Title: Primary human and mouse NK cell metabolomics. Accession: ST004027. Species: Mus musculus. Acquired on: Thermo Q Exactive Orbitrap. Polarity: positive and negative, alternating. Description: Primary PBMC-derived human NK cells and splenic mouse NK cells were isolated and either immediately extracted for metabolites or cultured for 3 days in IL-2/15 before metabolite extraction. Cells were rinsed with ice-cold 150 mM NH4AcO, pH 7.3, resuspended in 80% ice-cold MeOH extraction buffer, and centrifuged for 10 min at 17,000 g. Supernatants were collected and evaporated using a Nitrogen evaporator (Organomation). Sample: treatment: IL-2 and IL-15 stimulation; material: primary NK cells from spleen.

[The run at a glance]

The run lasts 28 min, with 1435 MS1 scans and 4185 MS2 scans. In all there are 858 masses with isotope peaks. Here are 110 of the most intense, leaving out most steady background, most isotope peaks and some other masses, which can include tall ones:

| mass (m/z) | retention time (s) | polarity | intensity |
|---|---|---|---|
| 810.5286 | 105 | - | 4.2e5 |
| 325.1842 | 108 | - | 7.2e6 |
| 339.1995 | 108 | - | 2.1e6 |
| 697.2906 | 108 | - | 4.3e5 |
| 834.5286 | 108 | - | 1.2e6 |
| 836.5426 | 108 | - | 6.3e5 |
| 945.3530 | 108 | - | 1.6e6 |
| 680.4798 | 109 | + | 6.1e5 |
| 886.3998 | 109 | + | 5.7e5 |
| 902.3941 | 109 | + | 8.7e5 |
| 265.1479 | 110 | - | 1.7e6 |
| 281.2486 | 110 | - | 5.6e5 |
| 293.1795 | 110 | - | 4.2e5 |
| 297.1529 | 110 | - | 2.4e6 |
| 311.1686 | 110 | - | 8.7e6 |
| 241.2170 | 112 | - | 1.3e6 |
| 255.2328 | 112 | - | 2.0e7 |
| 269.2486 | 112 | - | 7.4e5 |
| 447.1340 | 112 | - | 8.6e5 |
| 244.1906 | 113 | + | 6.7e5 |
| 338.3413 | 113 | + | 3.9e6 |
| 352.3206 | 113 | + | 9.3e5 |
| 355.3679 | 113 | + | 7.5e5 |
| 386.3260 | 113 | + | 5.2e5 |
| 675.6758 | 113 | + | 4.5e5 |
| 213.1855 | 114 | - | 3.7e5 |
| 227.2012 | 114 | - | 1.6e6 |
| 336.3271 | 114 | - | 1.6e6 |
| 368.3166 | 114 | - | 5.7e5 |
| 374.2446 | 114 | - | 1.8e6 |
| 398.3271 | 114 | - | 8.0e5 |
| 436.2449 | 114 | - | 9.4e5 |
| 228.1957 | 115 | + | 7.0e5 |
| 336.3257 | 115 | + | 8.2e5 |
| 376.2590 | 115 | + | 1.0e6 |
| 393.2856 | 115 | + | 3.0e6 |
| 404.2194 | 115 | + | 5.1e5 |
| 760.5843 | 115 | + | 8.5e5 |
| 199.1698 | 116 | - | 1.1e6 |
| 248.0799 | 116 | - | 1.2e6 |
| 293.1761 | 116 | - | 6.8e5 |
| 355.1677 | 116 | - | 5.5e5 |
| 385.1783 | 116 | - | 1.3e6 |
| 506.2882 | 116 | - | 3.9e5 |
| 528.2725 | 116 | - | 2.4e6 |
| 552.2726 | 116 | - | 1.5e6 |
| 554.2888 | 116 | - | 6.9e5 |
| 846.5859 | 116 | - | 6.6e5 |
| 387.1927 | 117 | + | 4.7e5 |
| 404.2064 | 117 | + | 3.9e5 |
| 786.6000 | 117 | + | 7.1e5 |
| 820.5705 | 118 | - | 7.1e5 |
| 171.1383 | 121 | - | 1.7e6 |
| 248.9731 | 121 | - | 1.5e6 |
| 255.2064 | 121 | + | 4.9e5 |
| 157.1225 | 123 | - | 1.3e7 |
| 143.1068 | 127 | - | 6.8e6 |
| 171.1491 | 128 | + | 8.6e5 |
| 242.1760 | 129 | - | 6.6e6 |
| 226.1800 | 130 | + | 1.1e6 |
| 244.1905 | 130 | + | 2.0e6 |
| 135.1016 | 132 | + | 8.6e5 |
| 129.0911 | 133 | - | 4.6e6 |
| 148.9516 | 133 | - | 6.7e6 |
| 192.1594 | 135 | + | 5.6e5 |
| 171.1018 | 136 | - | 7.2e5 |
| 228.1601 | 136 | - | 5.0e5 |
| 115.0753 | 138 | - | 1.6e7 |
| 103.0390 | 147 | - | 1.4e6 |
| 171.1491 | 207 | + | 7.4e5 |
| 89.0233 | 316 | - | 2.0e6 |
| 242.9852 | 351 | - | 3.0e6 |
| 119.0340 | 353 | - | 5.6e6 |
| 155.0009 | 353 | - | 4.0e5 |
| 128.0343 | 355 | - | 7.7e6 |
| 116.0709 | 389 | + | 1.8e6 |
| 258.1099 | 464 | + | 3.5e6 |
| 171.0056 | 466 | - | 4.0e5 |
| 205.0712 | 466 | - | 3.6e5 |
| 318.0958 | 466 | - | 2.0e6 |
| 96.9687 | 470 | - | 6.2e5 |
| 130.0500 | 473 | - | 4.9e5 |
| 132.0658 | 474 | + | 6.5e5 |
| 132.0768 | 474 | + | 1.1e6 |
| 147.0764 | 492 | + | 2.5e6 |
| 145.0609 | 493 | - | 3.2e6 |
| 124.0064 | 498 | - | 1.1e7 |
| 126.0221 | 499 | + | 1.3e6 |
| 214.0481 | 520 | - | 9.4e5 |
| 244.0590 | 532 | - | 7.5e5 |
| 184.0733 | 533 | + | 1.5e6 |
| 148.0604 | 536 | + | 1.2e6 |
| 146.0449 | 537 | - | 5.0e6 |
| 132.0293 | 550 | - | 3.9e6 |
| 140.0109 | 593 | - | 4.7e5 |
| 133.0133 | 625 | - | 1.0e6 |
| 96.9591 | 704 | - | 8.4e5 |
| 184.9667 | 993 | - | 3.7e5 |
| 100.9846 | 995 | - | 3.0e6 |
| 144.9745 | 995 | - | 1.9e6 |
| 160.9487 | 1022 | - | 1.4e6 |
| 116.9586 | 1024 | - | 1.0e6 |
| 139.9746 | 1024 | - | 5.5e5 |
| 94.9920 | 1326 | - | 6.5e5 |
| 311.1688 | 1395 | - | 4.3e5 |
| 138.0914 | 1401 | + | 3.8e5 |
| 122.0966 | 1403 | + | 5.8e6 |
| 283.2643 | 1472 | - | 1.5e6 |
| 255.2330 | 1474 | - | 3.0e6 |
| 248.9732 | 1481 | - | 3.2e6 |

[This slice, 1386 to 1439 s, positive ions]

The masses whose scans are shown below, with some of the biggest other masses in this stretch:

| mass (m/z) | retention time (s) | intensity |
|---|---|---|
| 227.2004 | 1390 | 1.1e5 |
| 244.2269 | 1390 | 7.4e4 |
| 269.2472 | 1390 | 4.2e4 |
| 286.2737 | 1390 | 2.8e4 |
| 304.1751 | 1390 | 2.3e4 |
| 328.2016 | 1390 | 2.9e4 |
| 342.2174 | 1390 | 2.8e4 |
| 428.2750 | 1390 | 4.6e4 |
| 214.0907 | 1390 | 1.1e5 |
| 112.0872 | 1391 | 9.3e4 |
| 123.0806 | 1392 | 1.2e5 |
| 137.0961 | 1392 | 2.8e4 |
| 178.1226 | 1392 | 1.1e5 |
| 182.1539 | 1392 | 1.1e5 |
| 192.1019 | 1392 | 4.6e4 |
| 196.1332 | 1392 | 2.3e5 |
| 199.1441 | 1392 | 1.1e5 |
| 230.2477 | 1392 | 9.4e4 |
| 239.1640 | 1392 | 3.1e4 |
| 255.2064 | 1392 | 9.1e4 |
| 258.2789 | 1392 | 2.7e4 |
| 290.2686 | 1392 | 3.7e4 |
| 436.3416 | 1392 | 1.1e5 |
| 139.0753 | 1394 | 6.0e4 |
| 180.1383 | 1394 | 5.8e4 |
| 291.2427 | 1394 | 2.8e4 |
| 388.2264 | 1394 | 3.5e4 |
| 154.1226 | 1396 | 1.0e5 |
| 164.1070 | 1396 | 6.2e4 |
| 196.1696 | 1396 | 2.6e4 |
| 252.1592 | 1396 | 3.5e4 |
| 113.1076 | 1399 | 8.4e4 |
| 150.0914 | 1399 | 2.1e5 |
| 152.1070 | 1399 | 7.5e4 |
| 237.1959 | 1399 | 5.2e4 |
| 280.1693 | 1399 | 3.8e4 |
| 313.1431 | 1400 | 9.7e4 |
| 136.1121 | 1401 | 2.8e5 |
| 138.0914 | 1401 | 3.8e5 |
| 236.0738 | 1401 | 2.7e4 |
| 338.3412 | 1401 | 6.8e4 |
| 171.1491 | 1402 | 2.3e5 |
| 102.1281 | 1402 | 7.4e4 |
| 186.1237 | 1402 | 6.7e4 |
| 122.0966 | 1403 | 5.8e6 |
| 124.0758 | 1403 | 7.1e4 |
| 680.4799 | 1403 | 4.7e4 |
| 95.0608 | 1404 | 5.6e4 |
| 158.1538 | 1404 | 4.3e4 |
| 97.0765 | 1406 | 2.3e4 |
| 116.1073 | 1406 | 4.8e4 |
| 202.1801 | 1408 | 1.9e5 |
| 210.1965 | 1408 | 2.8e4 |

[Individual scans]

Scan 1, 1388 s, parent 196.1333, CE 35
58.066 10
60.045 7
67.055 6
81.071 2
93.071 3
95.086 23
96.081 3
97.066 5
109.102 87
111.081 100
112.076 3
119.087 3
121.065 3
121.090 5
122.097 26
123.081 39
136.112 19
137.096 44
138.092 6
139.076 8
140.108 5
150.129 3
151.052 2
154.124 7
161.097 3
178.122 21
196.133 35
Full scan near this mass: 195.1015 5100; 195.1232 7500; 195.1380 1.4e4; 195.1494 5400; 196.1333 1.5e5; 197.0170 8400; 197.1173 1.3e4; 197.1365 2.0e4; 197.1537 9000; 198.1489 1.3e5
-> Composition C11H18NO2+; not identified further.
Annotated peaks:
58.066 = C3H8N+ (C8H10O2 lost)
60.045 = C2H6NO+ (C9H12O lost)
67.055 = C5H7+ (C6H11NO2 lost)
95.086 = C7H11+ (C4H7NO2 lost)
97.066 = C6H9O+ (C5H9NO lost)
109.102 = C8H13+ (C3H5NO2 lost)
111.081 = C7H11O+ (C4H7NO lost)
122.097 = C8H12N+ (C3H6O2 lost)
123.081 = C8H11O+ (C3H7NO lost)
136.112 = C9H14N+ (C2H4O2 lost)
137.096 = C9H13O+ (C2H5NO lost)
138.092 = C8H12NO+ (C3H6O lost)
139.076 = C8H11O2+ (C3H7N lost)
140.108 = C8H14NO+ (C3H4O lost)
154.124 = C9H16NO+ (C2H2O lost)
178.122 = C11H16NO+ (H2O lost)
196.133 = C11H18NO2+ precursor

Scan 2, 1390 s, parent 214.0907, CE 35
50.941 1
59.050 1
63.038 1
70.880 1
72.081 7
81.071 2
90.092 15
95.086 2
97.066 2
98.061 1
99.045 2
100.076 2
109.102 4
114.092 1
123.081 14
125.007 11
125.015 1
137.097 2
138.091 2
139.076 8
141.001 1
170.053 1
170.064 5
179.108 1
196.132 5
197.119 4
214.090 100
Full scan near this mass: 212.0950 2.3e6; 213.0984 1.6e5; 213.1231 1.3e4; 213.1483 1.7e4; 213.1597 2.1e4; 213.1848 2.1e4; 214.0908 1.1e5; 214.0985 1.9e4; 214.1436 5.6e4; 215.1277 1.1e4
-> Formula candidates: C10H16NO2S+, score 0.57. If right, neutral C10H15NO2S, [M+H]+. Under C10H16NO2S+: fragment formulas: 170.064 C8H12NOS+, 141.001 C6H5O2S+, 139.076 C8H11O2+, 138.091 C8H12NO+, 137.097 C9H13O+, 125.007 C6H5OS+, 123.081 C8H11O+, 114.092 C6H12NO+, 109.102 C8H13+, 100.076 C5H10NO+, 99.045 C5H7O2+, 98.061 C5H8NO+, 97.066 C6H9O+, 95.086 C7H11+, 90.092 C4H12NO+, 81.071 C6H9+, 72.081 C4H10N+, 59.050 C3H7O+.

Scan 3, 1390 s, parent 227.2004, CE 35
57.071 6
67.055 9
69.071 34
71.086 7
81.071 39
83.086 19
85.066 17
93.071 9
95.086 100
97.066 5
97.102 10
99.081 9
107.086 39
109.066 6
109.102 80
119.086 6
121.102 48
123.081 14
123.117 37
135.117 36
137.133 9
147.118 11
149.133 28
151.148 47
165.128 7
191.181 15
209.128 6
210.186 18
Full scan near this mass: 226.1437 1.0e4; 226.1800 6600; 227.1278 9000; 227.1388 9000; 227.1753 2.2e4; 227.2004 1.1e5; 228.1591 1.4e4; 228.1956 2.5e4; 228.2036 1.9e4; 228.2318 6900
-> Ion C14H27O2+, likely [M+H]+ of C14H26O2; structure open.
Annotated peaks:
57.071 = C4H9+ (C10H18O2 lost)
67.055 = C5H7+ (C9H20O2 lost)
69.071 = C5H9+ (C9H18O2 lost)
71.086 = C5H11+ (C9H16O2 lost)
81.071 = C6H9+ (C8H18O2 lost)
83.086 = C6H11+ (C8H16O2 lost)
85.066 = C5H9O+ (C9H18O lost)
93.071 = C7H9+
95.086 = C7H11+ (C7H16O2 lost)
97.066 = C6H9O+ (C8H18O lost)
97.102 = C7H13+ (C7H14O2 lost)
99.081 = C6H11O+ (C8H16O lost)
107.086 = C8H11+
109.066 = C7H9O+
109.102 = C8H13+ (C6H14O2 lost)
119.086 = C9H11+
121.102 = C9H13+
123.081 = C8H11O+
123.117 = C9H15+ (C5H12O2 lost)
137.133 = C10H17+ (C4H10O2 lost)
147.118 = C11H15+
149.133 = C11H17+
151.148 = C11H19+ (C3H8O2 lost)
165.128 = C11H17O+
191.181 = C14H23+ (2 H2O lost)

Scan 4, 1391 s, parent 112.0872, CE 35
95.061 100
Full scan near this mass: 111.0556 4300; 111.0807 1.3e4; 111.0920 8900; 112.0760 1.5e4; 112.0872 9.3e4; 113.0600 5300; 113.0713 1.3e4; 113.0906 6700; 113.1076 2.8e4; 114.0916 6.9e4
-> Ion C5H10N3+, likely [M+H]+ of C5H9N3; structure open.
Annotated peaks:
95.061 = C5H7N2+ (NH3 lost)

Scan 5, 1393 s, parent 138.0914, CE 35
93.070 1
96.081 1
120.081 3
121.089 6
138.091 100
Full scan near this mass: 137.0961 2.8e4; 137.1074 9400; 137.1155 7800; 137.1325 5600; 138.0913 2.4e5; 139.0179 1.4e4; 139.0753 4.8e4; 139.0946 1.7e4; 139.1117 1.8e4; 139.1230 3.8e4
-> Composition C8H12NO+; not identified further.
Annotated peaks:
93.070 = C7H9+ (CH3NO lost)
96.081 = C6H10N+ (C2H2O lost)
120.081 = C8H10N+ (H2O lost)
138.091 = C8H12NO+ precursor

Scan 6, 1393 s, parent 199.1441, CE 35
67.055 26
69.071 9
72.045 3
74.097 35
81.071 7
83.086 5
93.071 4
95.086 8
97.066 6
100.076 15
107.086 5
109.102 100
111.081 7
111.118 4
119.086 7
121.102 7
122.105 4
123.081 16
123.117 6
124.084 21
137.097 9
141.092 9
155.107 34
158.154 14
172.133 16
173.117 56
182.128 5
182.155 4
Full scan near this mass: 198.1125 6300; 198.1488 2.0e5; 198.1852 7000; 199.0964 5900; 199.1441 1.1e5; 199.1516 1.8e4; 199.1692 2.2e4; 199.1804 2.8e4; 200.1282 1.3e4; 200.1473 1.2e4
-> Composition C10H19N2O2+; not identified further.
Annotated peaks:
67.055 = C5H7+ (C5H12N2O2 lost)
69.071 = C5H9+ (C5H10N2O2 lost)
74.097 = C4H12N+ (C6H7NO2 lost)
81.071 = C6H9+ (C4H10N2O2 lost)
83.086 = C6H11+ (C4H8N2O2 lost)
93.071 = C7H9+ (C3H10N2O2 lost)
95.086 = C7H11+ (C3H8N2O2 lost)
97.066 = C6H9O+ (C4H10N2O lost)
100.076 = C5H10NO+ (C5H9NO lost)
107.086 = C8H11+ (C2H8N2O2 lost)
109.102 = C8H13+ (C2H6N2O2 lost)
111.081 = C7H11O+ (C3H8N2O lost)
111.118 = C8H15+ (C2H4N2O2 lost)
119.086 = C9H11+
121.102 = C9H13+ (CH6N2O2 lost)
123.081 = C8H11O+ (C2H8N2O lost)
123.117 = C9H15+ (CH4N2O2 lost)
137.097 = C9H13O+ (CH6N2O lost)
141.092 = C8H13O2+ (C2H6N2 lost)
155.107 = C9H15O2+ (CH4N2 lost)
172.133 = C9H18NO2+ (HCN lost)

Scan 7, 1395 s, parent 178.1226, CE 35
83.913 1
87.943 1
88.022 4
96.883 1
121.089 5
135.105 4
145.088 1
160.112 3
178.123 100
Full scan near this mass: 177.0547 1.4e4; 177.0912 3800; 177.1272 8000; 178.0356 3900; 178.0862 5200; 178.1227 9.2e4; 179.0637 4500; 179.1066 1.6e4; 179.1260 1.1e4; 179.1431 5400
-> Comes out with scan 1, which has this ion among its fragments, so it may be a piece broken off in the ion source. Going by this scan only: Ion formula probably C11H16NO+.
Candidates for C11H15NO [M+H]+, with the chance of each:
3,7-dimethyl-5,6,7,8-tetrahydroquinolin-6-ol, Cc1cnc2c(c1)CC(O)C(C)C2, p=0.27
Mephedrone, CNC(C)C(=O)c1ccc(C)cc1, p=0.13
CC1CC2=C(C1=O)N(C)CCC=C2 (in silico), p=0.03
not listed, p=0.57
Annotated peaks:
160.112 = C11H14N+ (H2O lost)
178.123 = C11H16NO+ precursor

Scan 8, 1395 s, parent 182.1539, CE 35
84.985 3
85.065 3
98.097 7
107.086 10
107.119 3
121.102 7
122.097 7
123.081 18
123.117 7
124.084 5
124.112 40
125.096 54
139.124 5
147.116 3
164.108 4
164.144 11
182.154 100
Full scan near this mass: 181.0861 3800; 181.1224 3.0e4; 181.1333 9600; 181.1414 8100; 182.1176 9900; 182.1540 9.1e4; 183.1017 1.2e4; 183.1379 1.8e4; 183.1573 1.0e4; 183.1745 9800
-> Ion C11H20NO+, likely [M+H]+ of C11H19NO; structure open.
Annotated peaks:
85.065 = C5H9O+ (C6H11N lost)
98.097 = C6H12N+ (C5H8O lost)
107.086 = C8H11+ (C3H9NO lost)
121.102 = C9H13+ (C2H7NO lost)
122.097 = C8H12N+ (C3H8O lost)
123.081 = C8H11O+ (C3H9N lost)
123.117 = C9H15+ (C2H5NO lost)
124.112 = C8H14N+ (C3H6O lost)
125.096 = C8H13O+ (C3H7N lost)
147.116 = C11H15+ (H2O + NH3 lost)
164.144 = C11H18N+ (H2O lost)
182.154 = C11H20NO+ precursor

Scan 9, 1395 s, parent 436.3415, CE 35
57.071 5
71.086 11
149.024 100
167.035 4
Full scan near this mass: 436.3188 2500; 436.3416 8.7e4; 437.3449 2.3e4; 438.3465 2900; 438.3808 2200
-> Ion C26H46NO4+, likely [M+NH4]+ of C26H42O4; structure open. Class: Benzene and substituted derivatives.
Candidates for C26H42O4 [M+NH4]+, with the chance of each:
Dinonyl phthalate, CCCCCCCCCOC(=O)c1ccccc1C(=O)OCCCCCCCCC, p=0.11
Octyl decyl phthalate, CCCCCCCCCCOC(=O)c1ccccc1C(=O)OCCCCCCCC, p=0.05
1-O-heptyl 2-O-undecyl benzene-1,2-dicarboxylate, CCCCCCCCCCCOC(=O)c1ccccc1C(=O)OCCCCCCC, p=0.04
bis(2-ethylheptyl) benzene-1,2-dicarboxylate, CCCCCC(CC)COC(=O)c1ccccc1C(=O)OCC(CC)CCCCC, p=0.03
not listed, p=0.77
Annotated peaks:
57.071 = C4H9+
71.086 = C5H11+
149.024 = C8H5O3+
167.035 = C8H7O4+

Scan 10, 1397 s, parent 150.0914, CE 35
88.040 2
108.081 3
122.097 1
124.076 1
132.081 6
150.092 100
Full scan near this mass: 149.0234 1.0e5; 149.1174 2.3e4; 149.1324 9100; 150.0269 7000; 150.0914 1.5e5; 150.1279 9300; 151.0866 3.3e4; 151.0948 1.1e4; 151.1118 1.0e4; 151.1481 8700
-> Ion C9H12NO+, likely [M+H]+ of C9H11NO; structure open.
Annotated peaks:
108.081 = C7H10N+ (C2H2O lost)
122.097 = C8H12N+ (CO lost)
124.076 = C7H10NO+ (C2H2 lost)
132.081 = C9H10N+ (H2O lost)
150.092 = C9H12NO+ precursor

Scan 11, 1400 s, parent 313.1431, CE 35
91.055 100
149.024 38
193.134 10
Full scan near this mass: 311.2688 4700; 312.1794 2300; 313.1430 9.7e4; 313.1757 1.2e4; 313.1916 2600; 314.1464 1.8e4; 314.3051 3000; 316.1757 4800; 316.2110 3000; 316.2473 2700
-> [M+H]+ of C19H20O4; probably Benzyl butyl phthalate, CCCCOC(=O)c1ccccc1C(=O)OCc1ccccc1 or a near isomer. Class: Benzene and substituted derivatives.
Annotated peaks:
91.055 = C7H7+
149.024 = C8H5O3+ (C11H16O lost)

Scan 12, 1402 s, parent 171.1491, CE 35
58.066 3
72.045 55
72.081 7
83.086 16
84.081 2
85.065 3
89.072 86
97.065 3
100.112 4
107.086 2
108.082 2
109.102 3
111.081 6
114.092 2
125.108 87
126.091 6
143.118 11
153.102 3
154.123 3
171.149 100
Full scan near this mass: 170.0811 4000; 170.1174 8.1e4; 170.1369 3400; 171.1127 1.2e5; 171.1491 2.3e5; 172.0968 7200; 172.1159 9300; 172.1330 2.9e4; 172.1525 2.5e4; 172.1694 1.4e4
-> Ion C9H19N2O+, likely [M+H]+ of C9H18N2O; structure open.
Annotated peaks:
72.045 = C3H6NO+ (C6H13N lost)
72.081 = C4H10N+ (C5H9NO lost)
83.086 = C6H11+ (C3H8N2O lost)
89.072 = C3H9N2O+ (C6H10 lost)
100.112 = C6H14N+ (C3H5NO lost)
111.081 = C7H11O+ (C2H8N2 lost)
125.108 = C7H13N2+ (C2H6O lost)
126.091 = C7H12NO+ (C2H7N lost)
143.118 = C7H15N2O+ (C2H4 lost)
171.149 = C9H19N2O+ precursor

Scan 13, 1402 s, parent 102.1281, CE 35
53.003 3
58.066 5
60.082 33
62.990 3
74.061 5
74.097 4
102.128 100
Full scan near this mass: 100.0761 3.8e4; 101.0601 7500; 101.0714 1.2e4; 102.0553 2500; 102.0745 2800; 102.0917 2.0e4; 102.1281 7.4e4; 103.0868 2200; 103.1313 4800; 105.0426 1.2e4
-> Composition C6H16N+; not identified further. Class: Organonitrogen compounds.
Annotated peaks:
58.066 = C3H8N+ (C3H8 lost)
60.082 = C3H10N+ (C3H6 lost)
74.097 = C4H12N+ (C2H4 lost)
102.128 = C6H16N+ precursor

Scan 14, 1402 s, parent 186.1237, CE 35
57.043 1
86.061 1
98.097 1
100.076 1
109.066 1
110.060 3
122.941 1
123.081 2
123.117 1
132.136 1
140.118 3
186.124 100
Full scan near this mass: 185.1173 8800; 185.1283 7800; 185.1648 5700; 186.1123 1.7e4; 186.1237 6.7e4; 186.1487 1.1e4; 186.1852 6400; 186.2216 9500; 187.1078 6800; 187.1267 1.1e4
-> Ion formula probably C8H16N3O2+. The call may need more than this one scan.
Annotated peaks:
57.043 = C2H5N2+ (C6H11NO2 lost)
86.061 = C4H8NO+ (C4H8N2O lost)
98.097 = C6H12N+ (C2H4N2O2 lost)
100.076 = C5H10NO+ (C3H6N2O lost)
109.066 = C7H9O+ (CH7N3O lost)
110.060 = C6H8NO+ (C2H8N2O lost)
140.118 = C7H14N3+ (CH2O2 lost)
186.124 = C8H16N3O2+ precursor

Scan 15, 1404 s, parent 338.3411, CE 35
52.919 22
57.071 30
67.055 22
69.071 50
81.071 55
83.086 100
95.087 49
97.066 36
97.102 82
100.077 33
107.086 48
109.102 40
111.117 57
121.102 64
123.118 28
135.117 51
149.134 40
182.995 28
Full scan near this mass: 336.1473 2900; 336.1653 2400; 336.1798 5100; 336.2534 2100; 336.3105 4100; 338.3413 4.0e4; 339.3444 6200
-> Tentative: FA 22:1 amide (C22H43NO, [M+H]+). Double-bond position and branching are not determined. Class: fatty acid amide.
Annotated peaks:
57.071 = C4H9+
67.055 = C5H7+
69.071 = C5H9+
81.071 = C6H9+
83.086 = C6H11+
95.087 = C7H11+
97.066 = C6H9O+
97.102 = C7H13+
100.077 = C5H10NO+
107.086 = C8H11+
109.102 = C8H13+
111.117 = C8H15+
121.102 = C9H13+
123.118 = C9H15+
135.117 = C10H15+
149.134 = C11H17+

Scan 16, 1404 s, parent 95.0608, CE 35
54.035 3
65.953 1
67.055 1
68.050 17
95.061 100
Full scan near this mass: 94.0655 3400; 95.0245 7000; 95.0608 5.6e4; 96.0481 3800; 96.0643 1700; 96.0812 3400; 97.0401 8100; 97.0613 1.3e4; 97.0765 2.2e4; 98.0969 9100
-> Ion C5H7N2+, likely [M+H]+ of C5H6N2; structure open.
Candidates for C5H6N2 [M+H]+, with the chance of each:
Glutaronitrile, N#CCCCC#N, p=0.07
2-methylpyrazine, Cc1cnccn1, p=0.07
not listed, p=0.86
Annotated peaks:
54.035 = C3H4N+ (C2H3N lost)
68.050 = C4H6N+ (HCN lost)
95.061 = C5H7N2+ precursor

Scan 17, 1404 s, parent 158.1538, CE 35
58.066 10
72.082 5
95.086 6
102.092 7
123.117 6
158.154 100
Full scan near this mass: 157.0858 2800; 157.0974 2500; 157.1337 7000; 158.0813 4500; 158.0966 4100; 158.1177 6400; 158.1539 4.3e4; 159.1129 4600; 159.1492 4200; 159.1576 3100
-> Ion C9H20NO+, likely [M+H]+ of C9H19NO; structure open.
Candidates, with the chance of each:
2,2,6,6-Tetramethyl-4-piperidinol, CC1(C)CC(O)CC(C)(C)N1 as [M+H]+, p=0.28
1-(1,1-dimethylpiperidin-1-ium-2-yl)ethanol, CC(O)C1CCCC[N+]1(C)C as [M]+, p=0.06
not listed, p=0.66
Annotated peaks:
58.066 = C3H8N+ (C6H12O lost)
72.082 = C4H10N+ (C5H10O lost)
95.086 = C7H11+
102.092 = C5H12NO+ (C4H8 lost)
123.117 = C9H15+ (H2O + NH3 lost)
158.154 = C9H20NO+ precursor

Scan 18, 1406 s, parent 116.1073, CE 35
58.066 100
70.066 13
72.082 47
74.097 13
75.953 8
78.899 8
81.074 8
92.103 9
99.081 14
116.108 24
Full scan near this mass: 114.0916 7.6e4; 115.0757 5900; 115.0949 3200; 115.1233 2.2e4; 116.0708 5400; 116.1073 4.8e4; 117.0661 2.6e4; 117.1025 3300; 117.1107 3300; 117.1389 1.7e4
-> Composition C6H14NO+; not identified further.
Annotated peaks:
58.066 = C3H8N+ (C3H6O lost)
70.066 = C4H8N+ (C2H6O lost)
72.082 = C4H10N+ (C2H4O lost)
74.097 = C4H12N+ (C2H2O lost)
99.081 = C6H11O+ (NH3 lost)
116.108 = C6H14NO+ precursor

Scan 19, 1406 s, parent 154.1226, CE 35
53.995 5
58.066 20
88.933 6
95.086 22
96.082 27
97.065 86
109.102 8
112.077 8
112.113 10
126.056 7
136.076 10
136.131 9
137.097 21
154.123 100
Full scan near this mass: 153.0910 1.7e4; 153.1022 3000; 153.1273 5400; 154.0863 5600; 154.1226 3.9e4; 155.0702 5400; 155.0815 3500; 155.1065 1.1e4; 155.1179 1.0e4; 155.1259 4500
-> Composition C9H16NO+; not identified further.
Annotated peaks:
58.066 = C3H8N+ (C6H8O lost)
95.086 = C7H11+ (C2H5NO lost)
96.082 = C6H10N+ (C3H6O lost)
97.065 = C6H9O+ (C3H7N lost)
109.102 = C8H13+ (CH3NO lost)
112.077 = C6H10NO+ (C3H6 lost)
112.113 = C7H14N+ (C2H2O lost)
137.097 = C9H13O+ (NH3 lost)
154.123 = C9H16NO+ precursor

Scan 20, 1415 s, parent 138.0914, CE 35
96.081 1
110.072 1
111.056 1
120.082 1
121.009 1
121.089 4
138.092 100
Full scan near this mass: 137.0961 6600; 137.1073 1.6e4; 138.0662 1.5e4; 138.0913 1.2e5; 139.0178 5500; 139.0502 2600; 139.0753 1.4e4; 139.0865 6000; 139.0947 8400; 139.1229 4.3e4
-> Composition C8H12NO+; not identified further.
Annotated peaks:
96.081 = C6H10N+ (C2H2O lost)
120.082 = C8H10N+ (H2O lost)
138.092 = C8H12NO+ precursor

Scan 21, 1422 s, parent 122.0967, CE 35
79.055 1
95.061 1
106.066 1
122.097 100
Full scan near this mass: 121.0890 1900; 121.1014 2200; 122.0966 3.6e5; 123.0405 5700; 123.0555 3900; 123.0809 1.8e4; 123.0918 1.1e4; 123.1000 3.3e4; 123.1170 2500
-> Ion C8H12N+, likely [M+H]+ of C8H11N; structure open.
Annotated peaks:
79.055 = C6H7+ (C2H5N lost)
106.066 = C7H8N+ (CH4 lost)
122.097 = C8H12N+ precursor

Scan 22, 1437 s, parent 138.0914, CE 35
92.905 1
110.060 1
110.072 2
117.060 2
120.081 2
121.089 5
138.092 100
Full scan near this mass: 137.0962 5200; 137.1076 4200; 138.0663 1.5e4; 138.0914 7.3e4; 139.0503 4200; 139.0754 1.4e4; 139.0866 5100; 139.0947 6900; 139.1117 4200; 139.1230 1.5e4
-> Composition C8H12NO+; not identified further.
Candidates for C8H12NO [M]+, with the chance of each:
2-ethyl-1-hydroxy-5-methylpyridin-1-ium, CCc1ccc(C)c[n+]1O, p=0.10
CCc1ccc(C)[n+](O)c1 (in silico), p=0.07
1-hydroxy-2,3,6-trimethylpyridin-1-ium, Cc1ccc(C)[n+](O)c1C, p=0.03
not listed, p=0.80
Annotated peaks:
110.060 = C6H8NO+ (C2H4 lost)
120.081 = C8H10N+ (H2O lost)
138.092 = C8H12NO+ precursor

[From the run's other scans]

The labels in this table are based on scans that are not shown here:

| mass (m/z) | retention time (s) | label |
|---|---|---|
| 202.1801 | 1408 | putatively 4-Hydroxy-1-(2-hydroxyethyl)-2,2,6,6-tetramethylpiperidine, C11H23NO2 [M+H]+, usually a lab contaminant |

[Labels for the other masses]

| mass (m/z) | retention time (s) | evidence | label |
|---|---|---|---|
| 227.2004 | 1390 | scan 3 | probably C14H26O2 [M+H]+ |
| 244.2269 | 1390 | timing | probably [M+NH4]+ of the molecule that gives 227.2004 (C14H26O2) |
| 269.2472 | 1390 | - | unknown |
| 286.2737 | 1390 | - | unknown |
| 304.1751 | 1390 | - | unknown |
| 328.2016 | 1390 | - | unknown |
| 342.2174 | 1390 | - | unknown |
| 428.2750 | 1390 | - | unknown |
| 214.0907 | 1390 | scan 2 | unknown |
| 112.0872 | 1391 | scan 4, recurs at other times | probably C5H9N3 [M+H]+ (perhaps background, or a peak's tail) |
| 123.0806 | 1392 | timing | probably an in-source fragment of the molecule that gives 196.1332 (C11H18NO2+) |
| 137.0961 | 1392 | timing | probably an in-source fragment of the molecule that gives 196.1332 (C11H18NO2+) |
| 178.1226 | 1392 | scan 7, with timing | C11H16NO+, probably an in-source fragment of the molecule that gives 196.1332 (C11H18NO2+) |
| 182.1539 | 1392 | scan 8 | probably C11H19NO [M+H]+ |
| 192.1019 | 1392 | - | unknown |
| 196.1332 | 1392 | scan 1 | C11H18NO2+ |
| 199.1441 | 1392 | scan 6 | C10H19N2O2+ |
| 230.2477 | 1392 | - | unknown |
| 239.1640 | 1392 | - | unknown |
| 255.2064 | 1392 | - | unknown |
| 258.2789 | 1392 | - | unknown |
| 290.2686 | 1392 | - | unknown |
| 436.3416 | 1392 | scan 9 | probably C26H42O4 [M+NH4]+ |
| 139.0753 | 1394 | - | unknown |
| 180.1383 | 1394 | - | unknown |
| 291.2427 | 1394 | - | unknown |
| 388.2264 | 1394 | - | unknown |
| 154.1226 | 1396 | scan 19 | C9H16NO+ |
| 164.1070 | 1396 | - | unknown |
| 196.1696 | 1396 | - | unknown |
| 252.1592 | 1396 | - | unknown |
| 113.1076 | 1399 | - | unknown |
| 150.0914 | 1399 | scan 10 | probably C9H11NO [M+H]+ |
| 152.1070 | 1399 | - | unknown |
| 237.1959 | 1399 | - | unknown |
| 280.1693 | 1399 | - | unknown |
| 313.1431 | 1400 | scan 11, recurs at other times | likely Benzyl butyl phthalate or an isomer, C19H20O4 [M+H]+, usually a lab contaminant (perhaps background, or a peak's tail) |
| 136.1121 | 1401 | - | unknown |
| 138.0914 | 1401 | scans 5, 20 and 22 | C8H12NO+ |
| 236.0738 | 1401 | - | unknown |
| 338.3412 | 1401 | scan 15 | tentatively FA 22:1 amide or an isomer, C22H43NO [M+H]+, usually a lab contaminant |
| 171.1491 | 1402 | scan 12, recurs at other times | probably C9H18N2O [M+H]+ (perhaps background, or a peak's tail) |
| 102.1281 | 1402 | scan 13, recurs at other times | C6H16N+ (perhaps background, or a peak's tail) |
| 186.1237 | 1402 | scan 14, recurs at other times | tentatively C8H16N3O2+ (perhaps background, or a peak's tail) |
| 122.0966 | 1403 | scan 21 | probably C8H11N [M+H]+ |
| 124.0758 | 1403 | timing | probably an in-source fragment of the molecule that gives 150.0914 (C9H11NO) |
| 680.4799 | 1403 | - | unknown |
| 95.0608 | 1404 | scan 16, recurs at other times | probably C5H6N2 [M+H]+ (perhaps background, or a peak's tail) |
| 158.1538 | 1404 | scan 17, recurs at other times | probably C9H19NO [M+H]+ (perhaps background, or a peak's tail) |
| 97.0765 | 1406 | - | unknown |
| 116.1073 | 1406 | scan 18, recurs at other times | C6H14NO+ (perhaps background, or a peak's tail) |
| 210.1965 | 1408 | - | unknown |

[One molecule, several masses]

- At 1390 s, 2 masses probably come from one molecule, C14H26O2: 227.2004 [M+H]+ and 244.2269 [M+NH4]+.
- At 1399 s, 2 masses probably come from one molecule, C9H11NO: 150.0914 [M+H]+ and 124.0758 fragment.